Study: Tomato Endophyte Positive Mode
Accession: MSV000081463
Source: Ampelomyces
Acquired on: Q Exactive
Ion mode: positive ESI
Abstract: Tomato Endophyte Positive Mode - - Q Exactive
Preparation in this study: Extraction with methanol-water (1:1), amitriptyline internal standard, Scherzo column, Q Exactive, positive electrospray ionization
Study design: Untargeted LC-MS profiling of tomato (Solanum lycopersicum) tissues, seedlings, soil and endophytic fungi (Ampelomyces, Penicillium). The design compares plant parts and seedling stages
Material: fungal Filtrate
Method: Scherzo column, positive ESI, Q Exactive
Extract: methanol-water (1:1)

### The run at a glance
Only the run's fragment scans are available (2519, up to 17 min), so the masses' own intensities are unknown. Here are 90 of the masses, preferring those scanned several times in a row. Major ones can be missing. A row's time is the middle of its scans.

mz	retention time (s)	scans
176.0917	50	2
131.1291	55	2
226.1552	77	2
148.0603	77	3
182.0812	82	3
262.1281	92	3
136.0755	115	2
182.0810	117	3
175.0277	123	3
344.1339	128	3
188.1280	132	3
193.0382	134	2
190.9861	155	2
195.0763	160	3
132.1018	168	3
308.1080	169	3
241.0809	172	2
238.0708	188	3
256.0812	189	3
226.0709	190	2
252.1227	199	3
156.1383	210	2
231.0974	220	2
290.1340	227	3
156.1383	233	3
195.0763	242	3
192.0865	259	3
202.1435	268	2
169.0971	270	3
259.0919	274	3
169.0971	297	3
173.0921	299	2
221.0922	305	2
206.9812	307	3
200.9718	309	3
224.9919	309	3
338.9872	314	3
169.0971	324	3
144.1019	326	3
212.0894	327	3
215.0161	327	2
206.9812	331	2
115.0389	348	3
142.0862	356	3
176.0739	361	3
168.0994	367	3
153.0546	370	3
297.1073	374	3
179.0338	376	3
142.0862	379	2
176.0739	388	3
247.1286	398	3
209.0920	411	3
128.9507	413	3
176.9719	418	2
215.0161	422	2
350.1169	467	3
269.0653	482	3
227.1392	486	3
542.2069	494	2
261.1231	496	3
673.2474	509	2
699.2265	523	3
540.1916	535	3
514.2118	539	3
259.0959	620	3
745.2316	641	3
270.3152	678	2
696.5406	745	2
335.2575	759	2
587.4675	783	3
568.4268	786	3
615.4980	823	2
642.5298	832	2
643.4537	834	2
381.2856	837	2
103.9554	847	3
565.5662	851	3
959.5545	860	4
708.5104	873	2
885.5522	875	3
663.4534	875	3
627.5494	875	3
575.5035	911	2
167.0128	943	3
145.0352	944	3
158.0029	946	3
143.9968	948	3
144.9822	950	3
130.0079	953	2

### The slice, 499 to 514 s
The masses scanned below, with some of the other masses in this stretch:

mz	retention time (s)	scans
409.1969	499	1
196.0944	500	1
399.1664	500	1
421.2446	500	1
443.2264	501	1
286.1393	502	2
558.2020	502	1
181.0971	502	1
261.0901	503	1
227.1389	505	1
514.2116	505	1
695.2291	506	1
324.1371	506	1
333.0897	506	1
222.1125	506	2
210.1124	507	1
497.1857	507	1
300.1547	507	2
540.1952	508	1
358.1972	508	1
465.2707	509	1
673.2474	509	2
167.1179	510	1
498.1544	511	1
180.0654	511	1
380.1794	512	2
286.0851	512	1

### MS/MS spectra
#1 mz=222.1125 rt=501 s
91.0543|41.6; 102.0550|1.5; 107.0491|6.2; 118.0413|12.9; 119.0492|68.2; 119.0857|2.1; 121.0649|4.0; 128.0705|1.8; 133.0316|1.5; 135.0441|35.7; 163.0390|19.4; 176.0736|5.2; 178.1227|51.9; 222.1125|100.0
The ion is C12H16NO3+.
Assigned peaks:
222.1125: C12H16NO3+ precursor
178.1227: C11H16NO+ (CO2 lost)
163.0390: C9H7O3+ (C3H9N lost)
135.0441: C8H7O2+ (C4H9NO lost)
121.0649: C8H9O+
119.0492: C8H7O+
118.0413: C8H6O+•
107.0491: C7H7O+
91.0543: C7H7+

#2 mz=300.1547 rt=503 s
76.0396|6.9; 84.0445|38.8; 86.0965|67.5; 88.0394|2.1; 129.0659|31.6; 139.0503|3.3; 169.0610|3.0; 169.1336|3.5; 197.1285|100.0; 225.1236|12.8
C13H22N3O5+; most likely C13H21N3O5 as [M+H]+. No structure assigned.
Assigned peaks:
225.1236: C11H17N2O3+ (C2H5NO2 lost)
197.1285: C10H17N2O2+
129.0659: C5H9N2O2+
86.0965: C5H12N+
84.0445: C4H6NO+
76.0396: C2H6NO2+

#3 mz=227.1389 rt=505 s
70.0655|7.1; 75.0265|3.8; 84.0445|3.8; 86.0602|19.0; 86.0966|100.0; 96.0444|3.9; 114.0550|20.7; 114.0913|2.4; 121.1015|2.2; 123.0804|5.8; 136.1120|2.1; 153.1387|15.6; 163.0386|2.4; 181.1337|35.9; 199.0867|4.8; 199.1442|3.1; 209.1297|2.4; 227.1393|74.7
C11H19N2O3+; most likely C11H18N2O3 as [M+H]+. No structure assigned. Likely class: Carboxylic acids and derivatives.
Assigned peaks:
227.1393: C11H19N2O3+ precursor
181.1337: C10H17N2O+ (CH2O2 lost)
153.1387: C9H17N2+ (C2H2O3 lost)
123.0804: C8H11O+
114.0550: C5H8NO2+
86.0966: C5H12N+
86.0602: C4H8NO+
70.0655: C4H8N+
Structure candidates for C11H18N2O3 [M+H]+, most likely first:
CC(C)CC1NC(=O)C2C(O)CCN2C1=O 27%
cyclo(L-Leu-L-4-Hyp), CC(C)CC1NC(=O)C2CC(O)CN2C1=O 12%
cyclo(2-Hydroxy-Pro-Leu), CC(C)CC1NC(=O)C2(O)CCCN2C1=O 9%
CCC(C)C1NC(=O)C2C(O)CCN2C1=O 6%
CC(C)CC1N=C(O)C2CCC(O)N2C1=O 6%
other 40%

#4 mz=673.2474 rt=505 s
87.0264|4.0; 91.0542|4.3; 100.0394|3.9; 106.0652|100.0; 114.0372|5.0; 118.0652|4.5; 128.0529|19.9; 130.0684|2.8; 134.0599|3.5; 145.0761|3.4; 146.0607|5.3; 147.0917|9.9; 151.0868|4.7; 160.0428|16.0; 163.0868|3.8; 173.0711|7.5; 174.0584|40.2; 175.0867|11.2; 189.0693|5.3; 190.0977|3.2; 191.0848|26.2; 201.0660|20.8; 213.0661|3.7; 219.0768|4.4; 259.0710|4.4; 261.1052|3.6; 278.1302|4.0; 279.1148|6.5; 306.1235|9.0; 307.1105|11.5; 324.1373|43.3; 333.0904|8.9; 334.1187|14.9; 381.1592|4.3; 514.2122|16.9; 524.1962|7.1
[M+H]+ of C31H40N6O7S2; a weak lead is CC1(C)SC(CNC(=O)C(NC(=O)C(NC(=O)C(N)c2ccccc2)C2NC(C(=O)O)C(C)(C)S2)c2ccccc2)NC1C(=O)O or something close to it. Likely class: Carboxylic acids and derivatives.
Assigned peaks:
524.1962: C26H30N5O5S+
514.2122: C25H32N5O5S+
219.0768: C11H11N2O3+
175.0867: C10H11N2O+
174.0584: C7H12NO2S+
173.0711: C10H9N2O+
160.0428: C6H10NO2S+
151.0868: C8H11N2O+
147.0917: C9H11N2+
146.0607: C9H8NO+
128.0529: C6H10NS+
118.0652: C8H8N+
114.0372: C5H8NS+
106.0652: C7H8N+
91.0542: C7H7+
87.0264: C4H7S+
Structure candidates for C31H40N6O7S2 [M+H]+, most likely first:
CC1(C)SC(CNC(=O)C(NC(=O)C(NC(=O)C(N)c2ccccc2)C2NC(C(=O)O)C(C)(C)S2)c2ccccc2)NC1C(=O)O 41%
other 59%

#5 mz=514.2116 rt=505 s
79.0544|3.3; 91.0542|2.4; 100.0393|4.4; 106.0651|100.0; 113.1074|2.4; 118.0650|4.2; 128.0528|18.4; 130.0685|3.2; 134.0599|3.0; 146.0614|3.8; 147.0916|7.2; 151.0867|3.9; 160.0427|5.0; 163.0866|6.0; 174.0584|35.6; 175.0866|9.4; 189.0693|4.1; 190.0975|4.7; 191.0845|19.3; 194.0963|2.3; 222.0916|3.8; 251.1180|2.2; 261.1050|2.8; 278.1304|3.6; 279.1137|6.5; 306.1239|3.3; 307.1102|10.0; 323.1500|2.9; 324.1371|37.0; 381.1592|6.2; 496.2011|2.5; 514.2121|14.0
C25H32N5O5S+; most likely C25H31N5O5S as [M+H]+. No structure assigned.
Assigned peaks:
514.2121: C25H32N5O5S+ precursor
381.1592: C17H25N4O4S+
307.1102: C15H19N2O3S+
191.0845: C7H15N2O2S+
190.0975: C10H12N3O+
175.0866: C10H11N2O+
174.0584: C7H12NO2S+
163.0866: C9H11N2O+
160.0427: C6H10NO2S+
147.0916: C9H11N2+
128.0528: C6H10NS+
118.0650: C8H8N+
106.0651: C7H8N+
100.0393: C4H6NO2+
Structure candidates for C25H31N5O5S [M+H]+, most likely first:
CC1(C)SC(CNC(=O)C(NC(=O)CNC(=O)C(N)c2ccccc2)c2ccccc2)NC1C(=O)O (in silico) 11%
other 89%

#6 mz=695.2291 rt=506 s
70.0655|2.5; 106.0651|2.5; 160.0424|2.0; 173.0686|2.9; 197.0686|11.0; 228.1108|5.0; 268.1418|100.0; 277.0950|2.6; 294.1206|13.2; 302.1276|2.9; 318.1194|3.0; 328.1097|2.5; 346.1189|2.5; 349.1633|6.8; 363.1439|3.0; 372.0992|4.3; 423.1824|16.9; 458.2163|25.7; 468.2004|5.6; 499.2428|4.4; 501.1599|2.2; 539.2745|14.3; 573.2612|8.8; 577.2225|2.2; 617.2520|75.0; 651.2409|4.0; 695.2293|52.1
Comes out with scan 4, and together they fit one molecule, C31H40N6O7S2, as [M+H]+ there and [M+Na]+ here. So this ion is probably C31H40N6NaO7S2+.
Assigned peaks:
695.2293: C31H40N6NaO7S2+ precursor
617.2520: C30H38N6NaO5S+ (CH2O2S lost)
573.2612: C29H38N6NaO3S+
268.1418: C14H19N3NaO+
228.1108: C11H15N3NaO+
197.0686: C10H10N2NaO+
Structure candidates for C31H40N6O7S2 [M+Na]+, most likely first:
CC1(C)SC(CNC(=O)C(NC(=O)C(NC(=O)C(N)c2ccccc2)C2NC(C(=O)O)C(C)(C)S2)c2ccccc2)NC1C(=O)O 48%
CN(C(=O)C(NC(=O)C(NC(=O)C(N)c1ccccc1)C1NC(C(=O)O)C(C)(C)S1)c1ccccc1)C1NC(C(=O)O)C(C)(C)S1 7%
other 45%

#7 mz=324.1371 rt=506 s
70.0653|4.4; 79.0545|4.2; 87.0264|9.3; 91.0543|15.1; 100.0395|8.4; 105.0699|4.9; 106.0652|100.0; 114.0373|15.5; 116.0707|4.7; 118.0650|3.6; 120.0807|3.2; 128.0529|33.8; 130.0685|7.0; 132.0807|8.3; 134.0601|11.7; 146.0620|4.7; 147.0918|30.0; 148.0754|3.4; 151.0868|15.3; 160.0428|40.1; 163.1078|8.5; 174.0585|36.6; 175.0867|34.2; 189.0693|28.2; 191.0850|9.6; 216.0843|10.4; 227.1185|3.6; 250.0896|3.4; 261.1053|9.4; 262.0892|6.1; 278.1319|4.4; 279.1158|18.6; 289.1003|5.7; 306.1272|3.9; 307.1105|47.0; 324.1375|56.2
The ion is C15H22N3O3S+. Likely class: Carboxylic acids and derivatives.
Assigned peaks:
324.1375: C15H22N3O3S+ precursor
307.1105: C15H19N2O3S+ (NH3 lost)
289.1003: C15H17N2O2S+ (H2O + NH3 lost)
279.1158: C14H19N2O2S+ (CH3NO lost)
278.1319: C14H20N3OS+ (CH2O2 lost)
262.0892: C14H16NO2S+ (CH6N2O lost)
261.1053: C14H17N2OS+ (CH5NO2 lost)
216.0843: C13H14NS+
191.0850: C7H15N2O2S+
189.0693: C7H13N2O2S+
175.0867: C10H11N2O+
174.0585: C7H12NO2S+
163.1078: C6H15N2O3+
160.0428: C6H10NO2S+
151.0868: C8H11N2O+
147.0918: C9H11N2+
134.0601: C8H8NO+
132.0807: C9H10N+
130.0685: C6H12NS+
128.0529: C6H10NS+
116.0707: C5H10NO2+
114.0373: C5H8NS+
106.0652: C7H8N+
105.0699: C8H9+
100.0395: C4H6NO2+
91.0543: C7H7+
87.0264: C4H7S+
79.0545: C6H7+
70.0653: C4H8N+

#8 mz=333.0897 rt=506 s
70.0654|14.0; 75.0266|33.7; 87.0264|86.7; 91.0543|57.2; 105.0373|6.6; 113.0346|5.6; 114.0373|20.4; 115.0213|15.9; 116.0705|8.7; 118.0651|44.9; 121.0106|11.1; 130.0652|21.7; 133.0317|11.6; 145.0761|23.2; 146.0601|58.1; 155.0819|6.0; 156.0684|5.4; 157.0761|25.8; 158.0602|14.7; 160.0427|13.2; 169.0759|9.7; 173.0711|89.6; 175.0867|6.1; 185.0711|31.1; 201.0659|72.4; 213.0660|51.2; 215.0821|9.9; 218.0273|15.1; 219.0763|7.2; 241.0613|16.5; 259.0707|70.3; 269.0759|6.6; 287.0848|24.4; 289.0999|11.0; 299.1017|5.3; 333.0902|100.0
Ion formula probably C16H17N2O4S+.
Assigned peaks:
333.0902: C16H17N2O4S+ precursor
299.1017: C16H15N2O4+ (H2S lost)
289.0999: C15H17N2O2S+ (CO2 lost)
287.0848: C15H15N2O2S+ (CH2O2 lost)
259.0707: C13H11N2O4+ (C3H6S lost)
241.0613: C13H9N2O3+ (C3H8OS lost)
219.0763: C11H11N2O3+
218.0273: C11H8NO2S+
215.0821: C12H11N2O2+
213.0660: C12H9N2O2+
201.0659: C11H9N2O2+
185.0711: C11H9N2O+
175.0867: C10H11N2O+
173.0711: C10H9N2O+
169.0759: C11H9N2+
160.0427: C6H10NO2S+
158.0602: C10H8NO+
157.0761: C10H9N2+
155.0819: C7H11N2O2+
146.0601: C9H8NO+
145.0761: C9H9N2+
133.0317: C5H9O2S+
130.0652: C9H8N+
121.0106: C7H5S+
118.0651: C8H8N+
116.0705: C5H10NO2+
115.0213: C5H7OS+
114.0373: C5H8NS+
113.0346: C4H5N2O2+
105.0373: C4H9OS+
91.0543: C7H7+
87.0264: C4H7S+
75.0266: C3H7S+
70.0654: C4H8N+

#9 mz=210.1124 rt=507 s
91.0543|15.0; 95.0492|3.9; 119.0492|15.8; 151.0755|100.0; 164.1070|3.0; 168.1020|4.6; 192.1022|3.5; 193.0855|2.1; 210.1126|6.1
Level 2: C11H15NO3 | [M+H]+ | COc1cc(CCNC(C)=O)ccc1O.
Assigned peaks:
210.1126: C11H16NO3+ precursor
193.0855: C11H13O3+ (NH3 lost)
168.1020: C9H14NO2+ (C2H2O lost)
151.0755: C9H11O2+ (*CCc1ccc(O)c(OC)c1)
119.0492: C8H7O+ (C3H9NO2 lost)
95.0492: C6H7O+
91.0543: C7H7+ benzyl/tropylium

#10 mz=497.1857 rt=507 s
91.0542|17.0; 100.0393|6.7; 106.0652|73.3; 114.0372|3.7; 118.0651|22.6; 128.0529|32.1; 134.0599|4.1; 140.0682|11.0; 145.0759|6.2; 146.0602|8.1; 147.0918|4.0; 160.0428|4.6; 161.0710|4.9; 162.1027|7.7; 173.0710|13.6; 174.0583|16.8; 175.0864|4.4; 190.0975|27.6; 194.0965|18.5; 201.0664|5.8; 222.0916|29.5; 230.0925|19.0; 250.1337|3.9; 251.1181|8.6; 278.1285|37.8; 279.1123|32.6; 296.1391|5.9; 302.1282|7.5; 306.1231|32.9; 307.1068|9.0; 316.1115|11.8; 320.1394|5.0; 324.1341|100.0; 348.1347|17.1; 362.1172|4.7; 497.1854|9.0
Ion formula probably C25H29N4O5S+.
Assigned peaks:
497.1854: C25H29N4O5S+ precursor
362.1172: C17H20N3O4S+
348.1347: C20H18N3O3+
324.1341: C18H18N3O3+
320.1394: C19H18N3O2+
306.1231: C18H16N3O2+
302.1282: C19H16N3O+
296.1391: C17H18N3O2+
278.1285: C17H16N3O+
230.0925: C12H12N3O2+
201.0664: C11H9N2O2+
190.0975: C10H12N3O+
175.0864: C10H11N2O+
174.0583: C7H12NO2S+
173.0710: C10H9N2O+
162.1027: C9H12N3+
161.0710: C9H9N2O+
160.0428: C6H10NO2S+
146.0602: C9H8NO+
145.0759: C9H9N2+
134.0599: C8H8NO+
128.0529: C6H10NS+
118.0651: C8H8N+
106.0652: C7H8N+
100.0393: C4H6NO2+
91.0542: C7H7+

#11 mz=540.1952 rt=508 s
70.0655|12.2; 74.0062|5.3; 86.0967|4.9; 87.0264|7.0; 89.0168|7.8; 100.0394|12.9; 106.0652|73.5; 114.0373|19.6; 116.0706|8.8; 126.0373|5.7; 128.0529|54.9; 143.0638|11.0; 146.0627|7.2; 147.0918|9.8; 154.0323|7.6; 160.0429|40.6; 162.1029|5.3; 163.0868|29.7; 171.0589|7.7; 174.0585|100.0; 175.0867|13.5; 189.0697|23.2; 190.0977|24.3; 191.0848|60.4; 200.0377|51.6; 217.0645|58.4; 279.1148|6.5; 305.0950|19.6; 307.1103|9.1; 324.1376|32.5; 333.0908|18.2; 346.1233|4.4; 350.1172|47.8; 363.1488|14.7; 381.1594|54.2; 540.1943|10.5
Candidate ion formulas, none certain: C31H30N3O4S+, score 0.33. Small ions: 162.1029 C9H12N3+, 147.0918 C9H11N2+, 116.0706 C5H10NO2+, 106.0652 C7H8N+, 100.0394 C4H6NO2+, 70.0655 C4H8N+.

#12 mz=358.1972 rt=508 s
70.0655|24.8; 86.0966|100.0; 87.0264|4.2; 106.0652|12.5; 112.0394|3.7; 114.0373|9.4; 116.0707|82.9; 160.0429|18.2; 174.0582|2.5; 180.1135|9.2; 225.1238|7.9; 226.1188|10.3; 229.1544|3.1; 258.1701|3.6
C16H28N3O6+; most likely C16H27N3O6 as [M+H]+. No structure assigned. Likely class: Carboxylic acids and derivatives.
Assigned peaks:
226.1188: C10H16N3O3+
225.1238: C11H17N2O3+
180.1135: C9H14N3O+
116.0707: C5H10NO2+
106.0652: C7H8N+
86.0966: C5H12N+
70.0655: C4H8N+

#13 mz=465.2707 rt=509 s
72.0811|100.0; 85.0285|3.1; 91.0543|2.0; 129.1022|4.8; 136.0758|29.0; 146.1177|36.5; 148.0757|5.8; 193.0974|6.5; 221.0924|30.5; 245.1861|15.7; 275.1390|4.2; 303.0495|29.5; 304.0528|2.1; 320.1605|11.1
C23H37N4O6+; most likely C23H36N4O6 as [M+H]+. No structure assigned. Likely class: Polypeptides.
Assigned peaks:
320.1605: C16H22N3O4+
275.1390: C15H19N2O3+
245.1861: C12H25N2O3+
221.0924: C11H13N2O3+
193.0974: C10H13N2O2+
148.0757: C9H10NO+
146.1177: C7H16NO2+
136.0758: C8H10NO+
129.1022: C6H13N2O+
72.0811: C4H10N+
Structure candidates for C23H36N4O6 [M+H]+, most likely first:
COC(=O)C(CC(C)C)NC(=O)C(NC(=O)CNC(=O)C(N)Cc1ccc(O)cc1)C(C)C (in silico) 12%
other 88%

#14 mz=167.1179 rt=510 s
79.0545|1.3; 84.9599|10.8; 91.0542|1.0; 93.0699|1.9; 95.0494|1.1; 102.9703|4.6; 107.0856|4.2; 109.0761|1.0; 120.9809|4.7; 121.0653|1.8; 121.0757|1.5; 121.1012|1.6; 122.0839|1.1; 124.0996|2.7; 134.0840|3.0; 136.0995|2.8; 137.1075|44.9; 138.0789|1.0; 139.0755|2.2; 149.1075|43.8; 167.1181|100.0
The ion is C9H15N2O+.
Assigned peaks:
167.1181: C9H15N2O+ precursor
149.1075: C9H13N2+ (H2O lost)
137.1075: C8H13N2+ (CH2O lost)
107.0856: C8H11+ (CH4N2O lost)
93.0699: C7H9+ (C2H6N2O lost)

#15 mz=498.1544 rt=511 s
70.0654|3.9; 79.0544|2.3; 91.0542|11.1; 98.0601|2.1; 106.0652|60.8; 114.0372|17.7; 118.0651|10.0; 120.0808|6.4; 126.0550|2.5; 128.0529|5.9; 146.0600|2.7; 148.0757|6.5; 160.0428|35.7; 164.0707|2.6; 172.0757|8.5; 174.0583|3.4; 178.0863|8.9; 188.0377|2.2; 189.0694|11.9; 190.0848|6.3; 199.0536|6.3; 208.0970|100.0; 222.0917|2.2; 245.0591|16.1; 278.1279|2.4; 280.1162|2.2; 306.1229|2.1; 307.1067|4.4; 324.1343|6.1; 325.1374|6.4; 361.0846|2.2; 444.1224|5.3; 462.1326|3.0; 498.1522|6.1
Candidate ion formulas, none certain: C21H28N3O9S+, score 0.20. Small ions: 120.0808 C8H10N+, 118.0651 C8H8N+, 106.0652 C7H8N+, 91.0542 C7H7+.

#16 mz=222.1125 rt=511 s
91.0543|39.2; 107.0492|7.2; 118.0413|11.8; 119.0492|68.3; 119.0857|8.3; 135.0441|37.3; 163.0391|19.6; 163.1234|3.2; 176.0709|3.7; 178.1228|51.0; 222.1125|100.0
The ion is C12H16NO3+.
Assigned peaks:
222.1125: C12H16NO3+ precursor
178.1228: C11H16NO+ (CO2 lost)
176.0709: C10H10NO2+ (C2H6O lost)
163.0391: C9H7O3+ (C3H9N lost)
135.0441: C8H7O2+ (C4H9NO lost)
119.0857: C9H11+
119.0492: C8H7O+
118.0413: C8H6O+•
107.0492: C7H7O+
91.0543: C7H7+

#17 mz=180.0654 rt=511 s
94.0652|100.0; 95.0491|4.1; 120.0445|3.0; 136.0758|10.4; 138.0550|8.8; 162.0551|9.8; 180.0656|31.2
4-Acetamidobenzoic acid, C9H9NO3, [M+H]+, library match (level 2). SMILES CC(=O)Nc1ccc(C(=O)O)cc1. Compound class: Benzenoids / Benzene and substituted derivatives.
Assigned peaks:
180.0656: C9H10NO3+ precursor
162.0551: C9H8NO2+ (H2O lost)
138.0550: C7H8NO2+ (C2H2O lost)
136.0758: C8H10NO+ (CO2 lost)
120.0445: C7H6NO+ (C2H4O2 lost)
94.0652: C6H8N+ (C3H2O3 lost)

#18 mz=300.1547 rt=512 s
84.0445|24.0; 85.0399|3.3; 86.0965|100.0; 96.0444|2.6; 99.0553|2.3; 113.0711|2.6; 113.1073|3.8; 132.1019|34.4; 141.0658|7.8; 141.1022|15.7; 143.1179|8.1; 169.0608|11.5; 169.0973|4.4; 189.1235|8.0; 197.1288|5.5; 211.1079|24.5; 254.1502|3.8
The ion is C13H22N3O5+.
Assigned peaks:
211.1079: C10H15N2O3+ (C3H7NO2 lost)
197.1288: C10H17N2O2+
189.1235: C8H17N2O3+
169.0973: C8H13N2O2+
169.0608: C7H9N2O3+
143.1179: C7H15N2O+
141.1022: C7H13N2O+
141.0658: C6H9N2O2+
132.1019: C6H14NO2+
86.0965: C5H12N+
84.0445: C4H6NO+

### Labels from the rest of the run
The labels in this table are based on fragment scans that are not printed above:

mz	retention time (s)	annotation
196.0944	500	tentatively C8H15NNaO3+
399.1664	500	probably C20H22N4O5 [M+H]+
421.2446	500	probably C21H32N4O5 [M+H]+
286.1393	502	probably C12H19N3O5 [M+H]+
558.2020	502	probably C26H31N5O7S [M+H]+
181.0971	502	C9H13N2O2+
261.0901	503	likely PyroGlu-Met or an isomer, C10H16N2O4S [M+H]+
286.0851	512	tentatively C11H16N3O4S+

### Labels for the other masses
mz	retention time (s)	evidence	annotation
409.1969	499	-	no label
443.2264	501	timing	probably [M+Na]+ of the molecule that gives 421.2446 (C21H32N4O5)
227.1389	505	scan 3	probably C11H18N2O3 [M+H]+
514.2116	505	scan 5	probably C25H31N5O5S [M+H]+
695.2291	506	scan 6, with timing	probably [M+Na]+ of the molecule that gives 673.2474 (C31H40N6O7S2)
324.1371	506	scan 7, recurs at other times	C15H22N3O3S+ (perhaps background, or a peak's tail)
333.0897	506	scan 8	tentatively C16H17N2O4S+
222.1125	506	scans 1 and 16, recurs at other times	C12H16NO3+ (perhaps background, or a peak's tail)
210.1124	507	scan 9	putatively COc1cc(CCNC(C)=O)ccc1O, C11H15NO3 [M+H]+
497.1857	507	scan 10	tentatively C25H29N4O5S+
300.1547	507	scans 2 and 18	probably C13H21N3O5 [M+H]+
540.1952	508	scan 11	no label
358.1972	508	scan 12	probably C16H27N3O6 [M+H]+
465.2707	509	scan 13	probably C23H36N4O6 [M+H]+
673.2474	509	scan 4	tentatively CC1(C)SC(CNC(=O)C(NC(=O)C(NC(=O)C(N)c2ccccc2)C2NC(C(=O)O)C(C)(C)S2)c2ccccc2)NC1C(=O)O or an isomer, C31H40N6O7S2 [M+H]+
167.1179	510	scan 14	C9H15N2O+
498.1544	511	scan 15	no label
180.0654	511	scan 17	putatively 4-Acetamidobenzoic acid, C9H9NO3 [M+H]+
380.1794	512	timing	probably [M+Na]+ of the molecule that gives 358.1972 (C16H27N3O6)

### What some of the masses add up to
- At 500 s, 2 masses probably come from one molecule, C21H32N4O5: 421.2446 [M+H]+ and 443.2264 [M+Na]+.
- At 508 s, 2 masses probably come from one molecule, C16H27N3O6: 358.1972 [M+H]+ and 380.1794 [M+Na]+.
- At 509 s, 2 masses probably come from one molecule, tentatively CC1(C)SC(CNC(=O)C(NC(=O)C(NC(=O)C(N)c2ccccc2)C2NC(C(=O)O)C(C)(C)S2)c2ccccc2)NC1C(=O)O or an isomer (C31H40N6O7S2): 673.2474 [M+H]+ and 695.2291 [M+Na]+.